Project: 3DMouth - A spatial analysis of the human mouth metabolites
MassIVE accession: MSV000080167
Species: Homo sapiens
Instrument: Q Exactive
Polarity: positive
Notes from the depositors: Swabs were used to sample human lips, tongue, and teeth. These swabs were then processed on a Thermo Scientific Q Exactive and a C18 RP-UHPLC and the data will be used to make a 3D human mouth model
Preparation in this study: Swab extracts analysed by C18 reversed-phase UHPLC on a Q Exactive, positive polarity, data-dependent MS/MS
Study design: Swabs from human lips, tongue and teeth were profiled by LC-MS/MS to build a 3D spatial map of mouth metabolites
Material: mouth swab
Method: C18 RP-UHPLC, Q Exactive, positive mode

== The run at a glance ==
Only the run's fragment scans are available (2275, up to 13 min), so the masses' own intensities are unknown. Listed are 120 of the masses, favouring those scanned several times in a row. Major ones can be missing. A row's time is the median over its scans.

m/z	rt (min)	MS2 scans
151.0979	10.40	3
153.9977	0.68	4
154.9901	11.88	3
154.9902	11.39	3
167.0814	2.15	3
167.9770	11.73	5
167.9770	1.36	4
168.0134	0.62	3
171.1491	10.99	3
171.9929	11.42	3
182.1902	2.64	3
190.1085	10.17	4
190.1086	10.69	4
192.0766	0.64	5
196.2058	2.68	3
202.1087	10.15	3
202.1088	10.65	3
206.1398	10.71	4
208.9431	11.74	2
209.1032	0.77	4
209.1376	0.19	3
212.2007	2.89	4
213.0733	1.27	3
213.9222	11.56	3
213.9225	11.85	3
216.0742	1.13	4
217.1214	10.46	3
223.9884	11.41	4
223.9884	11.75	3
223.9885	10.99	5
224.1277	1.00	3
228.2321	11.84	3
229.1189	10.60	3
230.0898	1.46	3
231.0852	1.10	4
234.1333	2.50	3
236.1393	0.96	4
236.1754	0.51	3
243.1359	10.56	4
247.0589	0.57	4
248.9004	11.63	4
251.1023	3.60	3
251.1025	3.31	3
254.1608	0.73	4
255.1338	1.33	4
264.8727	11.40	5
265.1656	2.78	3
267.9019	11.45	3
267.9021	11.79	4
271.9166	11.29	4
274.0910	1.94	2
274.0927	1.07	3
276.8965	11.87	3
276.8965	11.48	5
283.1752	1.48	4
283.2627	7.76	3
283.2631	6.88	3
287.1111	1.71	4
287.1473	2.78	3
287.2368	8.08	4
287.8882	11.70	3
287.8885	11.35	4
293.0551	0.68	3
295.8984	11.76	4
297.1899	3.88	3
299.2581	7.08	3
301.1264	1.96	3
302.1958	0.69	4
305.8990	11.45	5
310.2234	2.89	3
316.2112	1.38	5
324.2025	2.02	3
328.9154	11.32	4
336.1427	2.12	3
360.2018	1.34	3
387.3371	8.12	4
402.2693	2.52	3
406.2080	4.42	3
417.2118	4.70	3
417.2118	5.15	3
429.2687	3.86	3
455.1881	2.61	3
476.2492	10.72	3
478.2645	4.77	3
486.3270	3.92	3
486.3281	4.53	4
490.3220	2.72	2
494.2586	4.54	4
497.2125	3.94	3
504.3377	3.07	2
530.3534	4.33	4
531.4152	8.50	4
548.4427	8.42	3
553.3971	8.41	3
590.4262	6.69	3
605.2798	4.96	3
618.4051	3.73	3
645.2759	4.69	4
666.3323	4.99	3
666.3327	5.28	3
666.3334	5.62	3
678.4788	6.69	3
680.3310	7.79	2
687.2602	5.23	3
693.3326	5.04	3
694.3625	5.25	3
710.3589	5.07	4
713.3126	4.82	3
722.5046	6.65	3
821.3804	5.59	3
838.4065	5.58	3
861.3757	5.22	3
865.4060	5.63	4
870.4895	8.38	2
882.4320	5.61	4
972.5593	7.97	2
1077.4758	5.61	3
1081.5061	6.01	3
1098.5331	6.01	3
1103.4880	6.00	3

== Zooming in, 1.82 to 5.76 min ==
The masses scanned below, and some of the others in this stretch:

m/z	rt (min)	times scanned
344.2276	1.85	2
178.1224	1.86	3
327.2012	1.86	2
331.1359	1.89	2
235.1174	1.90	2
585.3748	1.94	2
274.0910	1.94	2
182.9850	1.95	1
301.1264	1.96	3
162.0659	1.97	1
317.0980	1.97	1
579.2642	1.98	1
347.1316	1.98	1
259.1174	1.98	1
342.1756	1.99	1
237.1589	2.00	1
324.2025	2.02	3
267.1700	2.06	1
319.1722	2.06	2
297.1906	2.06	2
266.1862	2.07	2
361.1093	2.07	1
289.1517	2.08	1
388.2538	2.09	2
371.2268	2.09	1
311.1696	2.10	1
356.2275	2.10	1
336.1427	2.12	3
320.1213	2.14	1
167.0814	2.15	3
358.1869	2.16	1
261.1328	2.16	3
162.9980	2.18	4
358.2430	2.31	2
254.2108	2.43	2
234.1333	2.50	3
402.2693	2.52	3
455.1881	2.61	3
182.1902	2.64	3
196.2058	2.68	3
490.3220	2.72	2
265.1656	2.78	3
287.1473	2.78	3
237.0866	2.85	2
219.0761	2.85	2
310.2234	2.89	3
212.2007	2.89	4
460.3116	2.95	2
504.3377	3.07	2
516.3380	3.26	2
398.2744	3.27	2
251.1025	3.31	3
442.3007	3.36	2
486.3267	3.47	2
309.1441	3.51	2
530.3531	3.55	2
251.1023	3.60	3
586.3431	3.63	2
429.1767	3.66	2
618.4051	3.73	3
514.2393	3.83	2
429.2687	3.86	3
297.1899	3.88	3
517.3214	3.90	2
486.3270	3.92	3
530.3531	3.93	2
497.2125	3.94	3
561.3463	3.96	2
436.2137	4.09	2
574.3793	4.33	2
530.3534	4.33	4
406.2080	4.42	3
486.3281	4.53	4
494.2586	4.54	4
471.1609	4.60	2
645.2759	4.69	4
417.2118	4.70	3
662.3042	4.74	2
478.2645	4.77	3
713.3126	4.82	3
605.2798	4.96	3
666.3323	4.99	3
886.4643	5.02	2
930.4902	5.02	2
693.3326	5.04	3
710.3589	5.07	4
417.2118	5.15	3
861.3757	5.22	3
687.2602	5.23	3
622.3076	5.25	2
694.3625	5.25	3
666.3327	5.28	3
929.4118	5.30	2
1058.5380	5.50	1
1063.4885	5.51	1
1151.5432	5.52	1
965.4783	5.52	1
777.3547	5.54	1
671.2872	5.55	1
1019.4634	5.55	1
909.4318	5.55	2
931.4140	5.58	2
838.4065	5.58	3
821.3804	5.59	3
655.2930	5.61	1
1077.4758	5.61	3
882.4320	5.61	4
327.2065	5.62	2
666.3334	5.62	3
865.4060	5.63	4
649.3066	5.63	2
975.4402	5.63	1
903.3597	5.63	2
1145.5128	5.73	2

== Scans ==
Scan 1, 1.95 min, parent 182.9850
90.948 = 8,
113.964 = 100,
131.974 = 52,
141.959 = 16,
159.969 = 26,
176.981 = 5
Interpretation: Reads as inorganic or metal-containing ion.

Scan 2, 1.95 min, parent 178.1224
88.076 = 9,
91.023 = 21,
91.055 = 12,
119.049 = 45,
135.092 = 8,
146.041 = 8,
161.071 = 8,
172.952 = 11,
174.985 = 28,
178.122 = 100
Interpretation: The ion is C11H16NO+. A better scan would help confirm this.

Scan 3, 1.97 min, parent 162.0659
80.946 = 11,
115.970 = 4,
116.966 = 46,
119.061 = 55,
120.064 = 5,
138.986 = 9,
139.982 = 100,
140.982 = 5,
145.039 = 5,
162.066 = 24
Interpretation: Likely formula C8H7N3O ([M+H]+, ion C8H8N3O+). Much of the strong signal is not assigned to this ion.

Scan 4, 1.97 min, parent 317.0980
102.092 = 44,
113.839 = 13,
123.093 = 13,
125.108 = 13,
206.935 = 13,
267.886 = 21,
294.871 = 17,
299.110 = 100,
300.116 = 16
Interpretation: By mass alone: 125.108 C7H13N2+, 123.093 C7H11N2+.

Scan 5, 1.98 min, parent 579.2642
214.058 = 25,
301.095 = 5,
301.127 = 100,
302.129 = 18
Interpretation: Tentative composition C24H44NaO14+. This ion alone may not settle the call.
Assigned peaks:
  301.095 C13H17O8+

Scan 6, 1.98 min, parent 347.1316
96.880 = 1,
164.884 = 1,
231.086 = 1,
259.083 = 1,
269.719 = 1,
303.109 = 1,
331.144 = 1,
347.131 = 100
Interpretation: Tentative composition C13H24NaO9+. This ion alone may not settle the call.

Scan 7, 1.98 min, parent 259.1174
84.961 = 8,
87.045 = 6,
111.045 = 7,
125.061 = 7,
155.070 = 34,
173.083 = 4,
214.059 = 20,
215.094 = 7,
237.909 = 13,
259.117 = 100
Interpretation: Likely formula C10H20O6 ([M+Na]+, ion C10H20NaO6+). This ion alone may not settle the call.
Assigned peaks:
  259.117 C10H20NaO6+ precursor
  173.083 C8H13O4+
  125.061 C7H9O2+
  111.045 C6H7O2+
  87.045 C4H7O2+ loss of C6H13NaO4

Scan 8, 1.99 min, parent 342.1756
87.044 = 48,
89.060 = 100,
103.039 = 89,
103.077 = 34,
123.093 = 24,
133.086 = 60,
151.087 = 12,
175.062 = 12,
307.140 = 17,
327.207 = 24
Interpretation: Likely formula C13H24O9 ([M+NH4]+, ion C13H28NO9+).
Assigned peaks:
  307.140 C13H23O8+ loss of H2O + NH3
  175.062 C7H11O5+
  103.077 C5H11O2+
  103.039 C4H7O3+
  89.060 C4H9O2+
  87.044 C4H7O2+

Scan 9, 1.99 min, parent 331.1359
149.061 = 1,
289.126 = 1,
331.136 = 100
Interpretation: Likely formula C13H24O8 ([M+Na]+, ion C13H24NaO8+). This ion alone may not settle the call.
Assigned peaks:
  331.136 C13H24NaO8+ precursor
  289.126 C11H22NaO7+ loss of C2H2O
  149.061 C9H9O2+

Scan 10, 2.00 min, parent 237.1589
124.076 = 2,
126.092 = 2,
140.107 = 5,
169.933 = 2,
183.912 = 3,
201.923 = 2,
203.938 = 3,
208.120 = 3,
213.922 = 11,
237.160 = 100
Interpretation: Tentative composition C13H21N2O2+. A better scan would help confirm this.

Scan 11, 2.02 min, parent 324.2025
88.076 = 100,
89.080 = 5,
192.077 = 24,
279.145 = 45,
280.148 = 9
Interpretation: The ion is C14H30NO7+. A better scan would help confirm this.
Assigned peaks:
  279.145 C12H23O7+ loss of C2H7N

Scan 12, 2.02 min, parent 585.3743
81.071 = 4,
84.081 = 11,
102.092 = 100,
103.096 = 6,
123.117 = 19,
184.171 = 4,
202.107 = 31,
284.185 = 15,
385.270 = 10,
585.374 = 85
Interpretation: Tentative composition C30H53N2O9+.
Assigned peaks:
  585.374 C30H53N2O9+ precursor
  385.270 C20H37N2O5+
  284.185 C15H26NO4+
  202.107 C9H16NO4+
  184.171 C11H22NO+
  123.117 C9H15+
  102.092 C5H12NO+
  84.081 C5H10N+
  81.071 C6H9+
Candidates for C30H52N2O9 [M+H]+, with the chance of each:
  CC1(C)CC(OC(=O)CCC(=O)OC2CC(C)(C)N(CCOC(=O)CCC(=O)O)C(C)(C)C2)CC(C)(C)N1CCO (in silico) (0.10)
  none of these (0.90)

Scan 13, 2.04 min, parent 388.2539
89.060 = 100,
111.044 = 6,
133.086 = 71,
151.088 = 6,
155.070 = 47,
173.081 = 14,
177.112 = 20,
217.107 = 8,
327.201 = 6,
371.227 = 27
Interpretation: [M+NH4]+ of C16H34O9; best candidate, uncertain: Octaethylene glycol, OCCOCCOCCOCCOCCOCCOCCOCCO.
Assigned peaks:
  371.227 C16H35O9+ loss of NH3
  327.201 C14H31O8+ loss of C2H7NO
  177.112 C8H17O4+
  173.081 C8H13O4+
  111.044 C6H7O2+
  89.060 C4H9O2+
Candidates for C16H34O9 [M+NH4]+, with the chance of each:
  Octaethylene glycol, OCCOCCOCCOCCOCCOCCOCCOCCO (0.54)
  none of these (0.46)

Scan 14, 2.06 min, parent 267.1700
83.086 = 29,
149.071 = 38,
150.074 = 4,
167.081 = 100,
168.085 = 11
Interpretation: Tentative composition C14H23N2O3+.
Assigned peaks:
  167.081 C8H11N2O2+ loss of C6H12O
  149.071 C8H9N2O+ loss of C6H14O2
  83.086 C6H11+ loss of C8H12N2O3

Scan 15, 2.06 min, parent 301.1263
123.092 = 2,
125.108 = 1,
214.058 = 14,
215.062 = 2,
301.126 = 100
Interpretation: Likely formula C13H18N4O3 ([M+Na]+, ion C13H18N4NaO3+). This ion alone may not settle the call.
Assigned peaks:
  301.126 C13H18N4NaO3+ precursor
  214.058 C9H9N3NaO2+ loss of C4H9NO
  125.108 C7H13N2+ loss of C6H5N2NaO3
  123.092 C7H11N2+ loss of C6H7N2NaO3

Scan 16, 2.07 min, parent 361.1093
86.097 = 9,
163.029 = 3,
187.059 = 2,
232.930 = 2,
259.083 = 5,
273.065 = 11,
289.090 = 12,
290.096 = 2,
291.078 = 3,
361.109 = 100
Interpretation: By mass alone: 86.097 C5H12N+. Commonly read as 86.097 (leucine or isoleucine immonium), though other structures fit.

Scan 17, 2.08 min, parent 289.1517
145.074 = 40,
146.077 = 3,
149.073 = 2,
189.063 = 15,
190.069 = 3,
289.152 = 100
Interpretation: Tentative composition C14H22N2NaO3+.
Assigned peaks:
  289.152 C14H22N2NaO3+ precursor
  189.063 C8H10N2NaO2+ loss of C6H12O
  149.073 C8H9N2O+ loss of C6H13NaO2
  145.074 C7H10N2Na+ loss of C7H12O3

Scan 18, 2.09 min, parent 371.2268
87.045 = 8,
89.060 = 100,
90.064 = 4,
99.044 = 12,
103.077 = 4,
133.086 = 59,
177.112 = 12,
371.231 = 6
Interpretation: Appears at about the same time as scan 13, and the two masses fit one molecule, C16H34O9, as [M+NH4]+ there and [M+H]+ here. Best structure, with high confidence: Octaethylene glycol, OCCOCCOCCOCCOCCOCCOCCOCCO (C16H34O9, [M+H]+).
Assigned peaks:
  371.231 C16H35O9+ precursor
  177.112 C8H17O4+ (*CCOCCOCCOCCO)
  103.077 C5H11O2+
  99.044 C5H7O2+
  89.060 C4H9O2+ (*CCOCCO)
  87.045 C4H7O2+
Candidates for C16H34O9 [M+H]+, with the chance of each:
  Octaethylene glycol, OCCOCCOCCOCCOCCOCCOCCOCCO (0.91)
  none of these (0.09)

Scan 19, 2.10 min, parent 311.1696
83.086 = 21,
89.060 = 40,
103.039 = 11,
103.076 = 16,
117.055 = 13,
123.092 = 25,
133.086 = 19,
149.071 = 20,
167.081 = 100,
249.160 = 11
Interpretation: Tentative composition C13H27O8+. Much of the strong signal is not assigned to this ion.

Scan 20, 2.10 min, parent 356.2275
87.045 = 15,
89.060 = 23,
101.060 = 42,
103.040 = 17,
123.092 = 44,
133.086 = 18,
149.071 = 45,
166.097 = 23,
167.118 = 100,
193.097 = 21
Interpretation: Tentative composition C15H34NO8+. The call may need more than this one scan. Much of the strong signal is not assigned to this ion.

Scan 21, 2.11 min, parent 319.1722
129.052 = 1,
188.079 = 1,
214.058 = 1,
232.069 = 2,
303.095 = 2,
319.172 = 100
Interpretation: The ion is C13H28NaO7+. This ion alone may not settle the call.

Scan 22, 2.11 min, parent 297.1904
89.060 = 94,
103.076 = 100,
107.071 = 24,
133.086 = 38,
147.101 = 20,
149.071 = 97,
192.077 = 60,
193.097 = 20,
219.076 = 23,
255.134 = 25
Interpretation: Likely formula C13H28O7 ([M+H]+, ion C13H29O7+). A better scan would help confirm this.
Assigned peaks:
  147.101 C7H15O3+ loss of C6H14O4
  107.071 C4H11O3+ loss of C9H18O4
  103.076 C5H11O2+ loss of C8H18O5
  89.060 C4H9O2+
Candidates for C13H28O7 [M+H]+, with the chance of each:
  hexaethylene glycol monomethyl ether, COCCOCCOCCOCCOCCOCCO (0.43)
  none of these (0.57)

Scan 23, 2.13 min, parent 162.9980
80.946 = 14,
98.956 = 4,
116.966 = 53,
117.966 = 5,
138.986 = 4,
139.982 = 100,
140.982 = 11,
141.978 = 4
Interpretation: Reads as inorganic or metal-containing ion.

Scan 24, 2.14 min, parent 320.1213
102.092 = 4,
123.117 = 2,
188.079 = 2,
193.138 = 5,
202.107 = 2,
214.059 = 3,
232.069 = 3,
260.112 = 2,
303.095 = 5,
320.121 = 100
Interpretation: Likely formula C13H19N3O5 ([M+Na]+, ion C13H19N3NaO5+).
Assigned peaks:
  320.121 C13H19N3NaO5+ precursor
  303.095 C13H16N2NaO5+ loss of NH3
  232.069 C9H11N3NaO3+ loss of C4H8O2
  214.059 C9H9N3NaO2+ loss of C4H10O3
  188.079 C8H11N3NaO+ loss of C5H8O4
  123.117 C9H15+ loss of C4H4N3NaO5
  102.092 C5H12NO+

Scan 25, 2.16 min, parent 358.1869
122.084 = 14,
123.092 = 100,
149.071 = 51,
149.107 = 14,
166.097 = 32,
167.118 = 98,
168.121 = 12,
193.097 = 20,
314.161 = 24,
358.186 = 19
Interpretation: Likely formula C18H23N5O3 ([M+H]+, ion C18H24N5O3+).
Assigned peaks:
  358.186 C18H24N5O3+ precursor
  314.161 C16H20N5O2+ loss of C2H4O
  193.097 C10H13N2O2+ loss of C8H11N3O
  167.118 C9H15N2O+ loss of C9H9N3O2
  166.097 C8H12N3O+ loss of C10H12N2O2
  149.107 C9H13N2+
  149.071 C8H9N2O+
  123.092 C7H11N2+

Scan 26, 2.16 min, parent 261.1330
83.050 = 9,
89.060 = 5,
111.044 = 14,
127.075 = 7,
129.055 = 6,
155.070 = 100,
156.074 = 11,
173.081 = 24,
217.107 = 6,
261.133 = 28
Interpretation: Probably not a sample metabolite as such: magnesium adduct ion, MgC12H19N3O2+.

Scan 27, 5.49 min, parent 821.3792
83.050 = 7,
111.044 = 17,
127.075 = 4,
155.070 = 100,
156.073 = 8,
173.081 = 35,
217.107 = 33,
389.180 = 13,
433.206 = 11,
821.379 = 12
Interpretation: Tentative composition C38H61O19+.
Assigned peaks:
  821.379 C38H61O19+ precursor
  389.180 C18H29O9+
  217.107 C10H17O5+
  173.081 C8H13O4+
  127.075 C7H11O2+
  111.044 C6H7O2+
  83.050 C5H7O+
Candidates for C38H60O19 [M+H]+, with the chance of each:
  O=C1CCCCC(=O)OCCOCCOC(=O)CCCCC(=O)OCCOC(=O)CCCCC(=O)OCCOCCOC(=O)CCCCC(=O)OCCOCCO1 (in silico) (0.18)
  none of these (0.82)

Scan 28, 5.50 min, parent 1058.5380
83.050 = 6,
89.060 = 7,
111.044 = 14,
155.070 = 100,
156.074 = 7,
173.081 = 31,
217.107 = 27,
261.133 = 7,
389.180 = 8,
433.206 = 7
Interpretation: Tentative composition C48H84NO24+.
Assigned peaks:
  433.206 C20H33O10+
  389.180 C18H29O9+
  261.133 C12H21O6+
  217.107 C10H17O5+
  173.081 C8H13O4+
  111.044 C6H7O2+
  89.060 C4H9O2+
  83.050 C5H7O+

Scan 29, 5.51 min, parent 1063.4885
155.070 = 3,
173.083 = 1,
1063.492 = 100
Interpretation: Tentative composition C48H80NaO24+. This ion alone may not settle the call.
Assigned peaks:
  1063.492 C48H80NaO24+ precursor
  173.083 C8H13O4+

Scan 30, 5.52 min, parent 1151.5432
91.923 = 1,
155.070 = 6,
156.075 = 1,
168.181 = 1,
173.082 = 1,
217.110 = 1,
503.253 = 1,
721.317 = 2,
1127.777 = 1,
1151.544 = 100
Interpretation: Likely formula C26H44O13 ([2M+Na]+, ion C52H88NaO26+). This ion alone may not settle the call.
Assigned peaks:
  1151.544 C52H88NaO26+ precursor
  173.082 C8H13O4+

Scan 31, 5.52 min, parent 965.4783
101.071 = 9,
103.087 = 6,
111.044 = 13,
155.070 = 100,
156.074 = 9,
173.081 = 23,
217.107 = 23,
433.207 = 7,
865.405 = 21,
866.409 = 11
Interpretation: By mass alone: 103.087 C4H11N2O+, 101.071 C4H9N2O+.

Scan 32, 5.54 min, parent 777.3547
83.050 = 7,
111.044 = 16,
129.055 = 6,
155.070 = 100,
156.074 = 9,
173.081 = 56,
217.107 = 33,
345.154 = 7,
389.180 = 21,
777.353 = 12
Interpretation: [2M+H]+ of C18H28O9; best candidate, uncertain: 1,4,7,14,17-pentaoxacyclotricosane-8,13,18,23-tetrone, O=C1CCCCC(=O)OCCOC(=O)CCCCC(=O)OCCOCCO1. Class: Carboxylic acids and derivatives. This ion alone may not settle the call.
Assigned peaks:
  777.353 C36H57O18+ precursor
  389.180 C18H29O9+
  345.154 C16H25O8+
  217.107 C10H17O5+
  173.081 C8H13O4+
  129.055 C6H9O3+
  111.044 C6H7O2+
  83.050 C5H7O+

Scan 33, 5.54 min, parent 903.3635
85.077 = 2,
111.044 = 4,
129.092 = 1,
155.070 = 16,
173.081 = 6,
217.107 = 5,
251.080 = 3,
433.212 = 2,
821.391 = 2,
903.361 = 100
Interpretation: Likely formula C40H64O20 ([M+K]+, ion C40H64KO20+). This ion alone may not settle the call.
Assigned peaks:
  903.361 C40H64KO20+ precursor
  217.107 C10H17O5+
  173.081 C8H13O4+
  129.092 C7H13O2+
  111.044 C6H7O2+

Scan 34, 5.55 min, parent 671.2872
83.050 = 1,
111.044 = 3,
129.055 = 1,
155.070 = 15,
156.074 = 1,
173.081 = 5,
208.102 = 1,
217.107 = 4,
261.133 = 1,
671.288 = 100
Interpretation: Likely formula C30H48O15 ([M+Na]+, ion C30H48NaO15+). This ion alone may not settle the call.
Assigned peaks:
  671.288 C30H48NaO15+ precursor
  173.081 C8H13O4+
  129.055 C6H9O3+
  111.044 C6H7O2+
  83.050 C5H7O+

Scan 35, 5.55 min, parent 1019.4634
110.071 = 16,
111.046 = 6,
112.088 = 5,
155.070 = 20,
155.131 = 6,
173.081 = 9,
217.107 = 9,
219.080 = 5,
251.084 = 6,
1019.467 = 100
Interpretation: By mass alone: 111.046 C6H7O2+.

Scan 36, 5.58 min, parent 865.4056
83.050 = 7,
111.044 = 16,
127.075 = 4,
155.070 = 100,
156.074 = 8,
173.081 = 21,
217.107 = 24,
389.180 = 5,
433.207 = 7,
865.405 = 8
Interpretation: Appears at about the same time as scan 33, and the two masses fit one molecule, C40H64O20, as [M+K]+ there and [M+H]+ here. So this ion is probably C40H65O20+.
Assigned peaks:
  865.405 C40H65O20+ precursor
  433.207 C20H33O10+
  389.180 C18H29O9+
  217.107 C10H17O5+
  173.081 C8H13O4+
  127.075 C7H11O2+
  111.044 C6H7O2+
  83.050 C5H7O+

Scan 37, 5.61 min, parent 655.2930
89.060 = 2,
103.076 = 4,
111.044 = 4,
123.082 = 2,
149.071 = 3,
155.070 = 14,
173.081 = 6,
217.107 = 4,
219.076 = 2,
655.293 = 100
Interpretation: By mass alone: 123.082 C8H11O+, 89.060 C4H9O2+.

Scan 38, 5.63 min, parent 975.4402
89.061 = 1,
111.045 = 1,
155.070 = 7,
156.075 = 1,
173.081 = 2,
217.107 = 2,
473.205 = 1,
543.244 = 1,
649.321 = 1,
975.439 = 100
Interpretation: Tentative composition C44H72NaO22+. This ion alone may not settle the call.
Assigned peaks:
  975.439 C44H72NaO22+ precursor
  173.081 C8H13O4+
  111.045 C6H7O2+
  89.061 C4H9O2+

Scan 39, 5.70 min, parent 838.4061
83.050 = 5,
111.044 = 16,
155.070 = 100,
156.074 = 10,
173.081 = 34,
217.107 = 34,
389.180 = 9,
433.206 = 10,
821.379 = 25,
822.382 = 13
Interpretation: Likely formula C38H60O19 ([M+NH4]+, ion C38H64NO19+).
Assigned peaks:
  822.382 C37H60NO19+ loss of CH4
  821.379 C38H61O19+ loss of NH3
  433.206 C20H33O10+
  389.180 C18H29O9+
  217.107 C10H17O5+
  173.081 C8H13O4+
  111.044 C6H7O2+
  83.050 C5H7O+

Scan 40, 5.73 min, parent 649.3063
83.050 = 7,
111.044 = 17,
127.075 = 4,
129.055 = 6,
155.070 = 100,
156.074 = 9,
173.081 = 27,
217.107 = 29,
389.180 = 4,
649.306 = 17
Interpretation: Tentative composition C30H49O15+.
Assigned peaks:
  649.306 C30H49O15+ precursor
  389.180 C18H29O9+
  217.107 C10H17O5+
  173.081 C8H13O4+
  129.055 C6H9O3+
  127.075 C7H11O2+
  111.044 C6H7O2+
  83.050 C5H7O+
Candidates for C30H48O15 [M+H]+, with the chance of each:
  O=C1CCCCC(=O)OCCOCCOC(=O)CCCCC(=O)OCCOCCOC(=O)CCCCC(=O)OCCOCCO1 (in silico) (0.22)
  none of these (0.78)

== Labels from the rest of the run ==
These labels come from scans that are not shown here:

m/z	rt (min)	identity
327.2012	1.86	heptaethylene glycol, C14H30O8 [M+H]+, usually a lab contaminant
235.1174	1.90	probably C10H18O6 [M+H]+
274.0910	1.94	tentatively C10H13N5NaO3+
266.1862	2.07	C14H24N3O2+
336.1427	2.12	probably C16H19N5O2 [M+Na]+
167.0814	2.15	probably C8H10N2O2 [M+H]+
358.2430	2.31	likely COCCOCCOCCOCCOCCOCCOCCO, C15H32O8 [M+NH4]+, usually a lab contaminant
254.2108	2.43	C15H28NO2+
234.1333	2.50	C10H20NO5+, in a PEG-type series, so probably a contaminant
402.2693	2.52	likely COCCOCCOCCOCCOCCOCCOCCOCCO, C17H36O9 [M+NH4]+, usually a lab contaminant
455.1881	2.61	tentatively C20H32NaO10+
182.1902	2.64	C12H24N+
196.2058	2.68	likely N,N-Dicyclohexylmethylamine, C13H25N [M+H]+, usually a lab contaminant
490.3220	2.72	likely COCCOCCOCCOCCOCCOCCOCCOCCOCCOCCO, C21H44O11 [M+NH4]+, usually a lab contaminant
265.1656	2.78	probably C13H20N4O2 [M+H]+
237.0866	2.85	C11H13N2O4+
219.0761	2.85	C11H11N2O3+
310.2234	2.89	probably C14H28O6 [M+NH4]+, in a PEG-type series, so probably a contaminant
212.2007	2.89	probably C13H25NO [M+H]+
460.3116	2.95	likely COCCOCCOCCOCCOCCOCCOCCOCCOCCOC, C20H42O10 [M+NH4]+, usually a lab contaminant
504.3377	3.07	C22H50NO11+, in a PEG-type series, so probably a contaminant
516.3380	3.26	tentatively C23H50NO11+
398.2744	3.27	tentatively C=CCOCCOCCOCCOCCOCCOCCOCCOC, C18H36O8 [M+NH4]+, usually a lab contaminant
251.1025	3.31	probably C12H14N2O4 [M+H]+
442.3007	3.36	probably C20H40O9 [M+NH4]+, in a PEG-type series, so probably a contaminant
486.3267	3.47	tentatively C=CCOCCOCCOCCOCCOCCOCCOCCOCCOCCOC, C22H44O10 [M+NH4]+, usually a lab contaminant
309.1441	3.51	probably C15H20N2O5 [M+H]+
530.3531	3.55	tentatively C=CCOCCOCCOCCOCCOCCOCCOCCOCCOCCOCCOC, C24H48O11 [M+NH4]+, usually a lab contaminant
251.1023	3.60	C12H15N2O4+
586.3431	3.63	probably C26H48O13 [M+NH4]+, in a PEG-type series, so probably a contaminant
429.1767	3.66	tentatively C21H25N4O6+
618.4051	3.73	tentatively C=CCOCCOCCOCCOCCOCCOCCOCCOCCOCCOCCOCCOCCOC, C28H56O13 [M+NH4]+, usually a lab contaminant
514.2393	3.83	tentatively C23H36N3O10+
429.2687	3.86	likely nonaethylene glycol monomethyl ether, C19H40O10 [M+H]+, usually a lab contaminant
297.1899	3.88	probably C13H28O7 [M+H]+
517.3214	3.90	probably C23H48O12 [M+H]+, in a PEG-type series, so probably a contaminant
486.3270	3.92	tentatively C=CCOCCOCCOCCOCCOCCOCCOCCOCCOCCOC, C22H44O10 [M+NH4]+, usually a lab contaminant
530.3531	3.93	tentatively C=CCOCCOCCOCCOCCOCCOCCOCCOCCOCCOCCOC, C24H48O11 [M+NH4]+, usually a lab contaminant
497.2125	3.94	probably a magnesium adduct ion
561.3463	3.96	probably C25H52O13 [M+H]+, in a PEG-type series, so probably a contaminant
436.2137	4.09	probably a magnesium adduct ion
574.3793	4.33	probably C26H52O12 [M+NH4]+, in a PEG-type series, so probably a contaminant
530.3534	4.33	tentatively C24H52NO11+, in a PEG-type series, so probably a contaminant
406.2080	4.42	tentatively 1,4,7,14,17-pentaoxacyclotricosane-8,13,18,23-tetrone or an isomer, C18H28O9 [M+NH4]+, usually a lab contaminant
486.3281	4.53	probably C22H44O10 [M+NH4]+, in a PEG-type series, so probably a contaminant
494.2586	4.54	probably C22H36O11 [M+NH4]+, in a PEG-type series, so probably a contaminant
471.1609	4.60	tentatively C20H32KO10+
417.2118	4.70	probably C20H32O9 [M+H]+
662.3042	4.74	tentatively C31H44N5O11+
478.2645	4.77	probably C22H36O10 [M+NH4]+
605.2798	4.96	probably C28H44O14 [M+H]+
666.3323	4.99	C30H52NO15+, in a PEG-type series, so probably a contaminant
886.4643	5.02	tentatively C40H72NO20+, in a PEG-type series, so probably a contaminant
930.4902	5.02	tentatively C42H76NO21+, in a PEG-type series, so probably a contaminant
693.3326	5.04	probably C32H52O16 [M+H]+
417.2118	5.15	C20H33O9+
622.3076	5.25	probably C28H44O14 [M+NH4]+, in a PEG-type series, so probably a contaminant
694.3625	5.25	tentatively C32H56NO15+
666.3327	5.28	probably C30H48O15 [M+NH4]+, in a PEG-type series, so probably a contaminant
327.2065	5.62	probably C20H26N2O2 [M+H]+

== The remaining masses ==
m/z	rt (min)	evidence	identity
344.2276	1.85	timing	probably [M+NH4]+ of the molecule that gives 327.2012 (heptaethylene glycol), usually a lab contaminant
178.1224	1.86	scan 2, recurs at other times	probably C11H16NO+ (perhaps background, or a peak's tail)
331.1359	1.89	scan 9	probably C13H24O8 [M+Na]+
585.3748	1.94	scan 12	tentatively C30H53N2O9+
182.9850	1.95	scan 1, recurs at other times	probably an inorganic or metal-containing ion (perhaps background, or a peak's tail)
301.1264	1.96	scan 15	probably C13H18N4O3 [M+Na]+
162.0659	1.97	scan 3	probably C8H7N3O [M+H]+ (the spectrum may be mixed)
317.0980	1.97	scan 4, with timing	probably [M+K]+ of the molecule that gives 301.1264 (C13H18N4O3)
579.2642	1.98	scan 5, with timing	tentatively C24H44NaO14+, though it may just be [2M+Na]+ of the molecule that gives 301.1264 (C13H18N4O3)
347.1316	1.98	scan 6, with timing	probably [M+Na]+ of the molecule that gives 342.1756 (C13H24O9)
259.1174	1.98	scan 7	probably C10H20O6 [M+Na]+
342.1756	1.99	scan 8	probably C13H24O9 [M+NH4]+
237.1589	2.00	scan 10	tentatively C13H21N2O2+
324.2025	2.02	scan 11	probably C14H30NO7+
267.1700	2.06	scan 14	tentatively C14H23N2O3+
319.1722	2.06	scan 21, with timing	probably [M+Na]+ of the molecule that gives 297.1906 (C13H28O7)
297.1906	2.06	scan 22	probably C13H28O7 [M+H]+
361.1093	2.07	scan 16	not assigned
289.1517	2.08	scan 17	tentatively C14H22N2NaO3+
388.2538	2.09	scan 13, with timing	probably [M+NH4]+ of the molecule that gives 371.2268 (Octaethylene glycol), usually a lab contaminant
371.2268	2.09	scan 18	Octaethylene glycol, C16H34O9 [M+H]+, usually a lab contaminant
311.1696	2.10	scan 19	tentatively C13H27O8+ (the spectrum may be mixed)
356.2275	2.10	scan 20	tentatively C15H34NO8+ (the spectrum may be mixed)
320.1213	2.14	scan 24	probably C13H19N3O5 [M+Na]+
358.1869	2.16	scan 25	probably C18H23N5O3 [M+H]+
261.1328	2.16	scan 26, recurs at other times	probably a magnesium adduct ion (perhaps background, or a peak's tail)
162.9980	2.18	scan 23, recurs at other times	probably an inorganic or metal-containing ion (perhaps background, or a peak's tail)
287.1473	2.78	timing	probably [M+Na]+ of the molecule that gives 265.1656 (C13H20N4O2)
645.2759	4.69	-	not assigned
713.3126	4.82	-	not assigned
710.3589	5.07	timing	probably [M+NH4]+ of the molecule that gives 693.3326 (C32H52O16)
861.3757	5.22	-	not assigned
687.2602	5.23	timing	probably [M+K]+ of the molecule that gives 666.3327 (C30H48O15), in a PEG-type series, so probably a contaminant
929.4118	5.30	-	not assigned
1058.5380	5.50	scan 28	tentatively C48H84NO24+
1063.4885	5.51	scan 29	tentatively C48H80NaO24+, in a PEG-type series, so probably a contaminant
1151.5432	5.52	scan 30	probably C26H44O13 [2M+Na]+, in a PEG-type series, so probably a contaminant
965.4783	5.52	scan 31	not assigned
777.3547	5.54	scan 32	tentatively 1,4,7,14,17-pentaoxacyclotricosane-8,13,18,23-tetrone, C18H28O9 [2M+H]+, usually a lab contaminant
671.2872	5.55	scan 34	probably C30H48O15 [M+Na]+
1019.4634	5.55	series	probably an ethoxylated polymer, one of a series with steps of C2H4O
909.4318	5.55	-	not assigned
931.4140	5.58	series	probably an ethoxylated polymer, one of a series with steps of C2H4O
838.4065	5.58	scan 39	probably C38H60O19 [M+NH4]+
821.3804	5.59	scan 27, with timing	probably [M+H]+ of the molecule that gives 838.4065 (C38H60O19)
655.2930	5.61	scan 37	not assigned
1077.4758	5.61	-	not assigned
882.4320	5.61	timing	probably [M+NH4]+ of the molecule that gives 903.3597 (C40H64O20)
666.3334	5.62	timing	probably [M+NH4]+ of the molecule that gives 671.2872 (C30H48O15)
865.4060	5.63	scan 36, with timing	probably [M+H]+ of the molecule that gives 903.3597 (C40H64O20)
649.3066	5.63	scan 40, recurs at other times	tentatively C30H49O15+ (perhaps background, or a peak's tail)
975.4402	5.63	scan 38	tentatively C44H72NaO22+, in a PEG-type series, so probably a contaminant
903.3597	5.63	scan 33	probably C40H64O20 [M+K]+
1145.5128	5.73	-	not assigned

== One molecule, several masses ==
- At 1.86 min, 2 masses probably come from one molecule, heptaethylene glycol (C14H30O8), usually a lab contaminant: 327.2012 [M+H]+ and 344.2276 [M+NH4]+.
- At 1.96 min, 2 masses probably come from one molecule, C13H18N4O3: 301.1264 [M+Na]+ and 317.0980 [M+K]+.
- At 1.99 min, 2 masses probably come from one molecule, C13H24O9: 342.1756 [M+NH4]+ and 347.1316 [M+Na]+.
- At 2.06 min, 2 masses probably come from one molecule, C13H28O7: 297.1906 [M+H]+ and 319.1722 [M+Na]+.
- At 2.09 min, 2 masses probably come from one molecule, Octaethylene glycol (C16H34O9), usually a lab contaminant: 371.2268 [M+H]+ and 388.2538 [M+NH4]+.
- At 2.78 min, 2 masses probably come from one molecule, C13H20N4O2: 265.1656 [M+H]+ and 287.1473 [M+Na]+.
- At 5.04 min, 2 masses probably come from one molecule, C32H52O16: 693.3326 [M+H]+ and 710.3589 [M+NH4]+.
- At 5.28 min, 2 masses probably come from one molecule, C30H48O15, in a PEG-type series, so probably a contaminant: 666.3327 [M+NH4]+ and 687.2602 [M+K]+.
- At 5.55 min, 2 masses probably come from one molecule, C30H48O15: 671.2872 [M+Na]+ and 666.3334 [M+NH4]+.
- At 5.58 min, 2 masses probably come from one molecule, C38H60O19: 838.4065 [M+NH4]+ and 821.3804 [M+H]+.
- At 5.63 min, 3 masses probably come from one molecule, C40H64O20: 903.3597 [M+K]+, 865.4060 [M+H]+ and 882.4320 [M+NH4]+.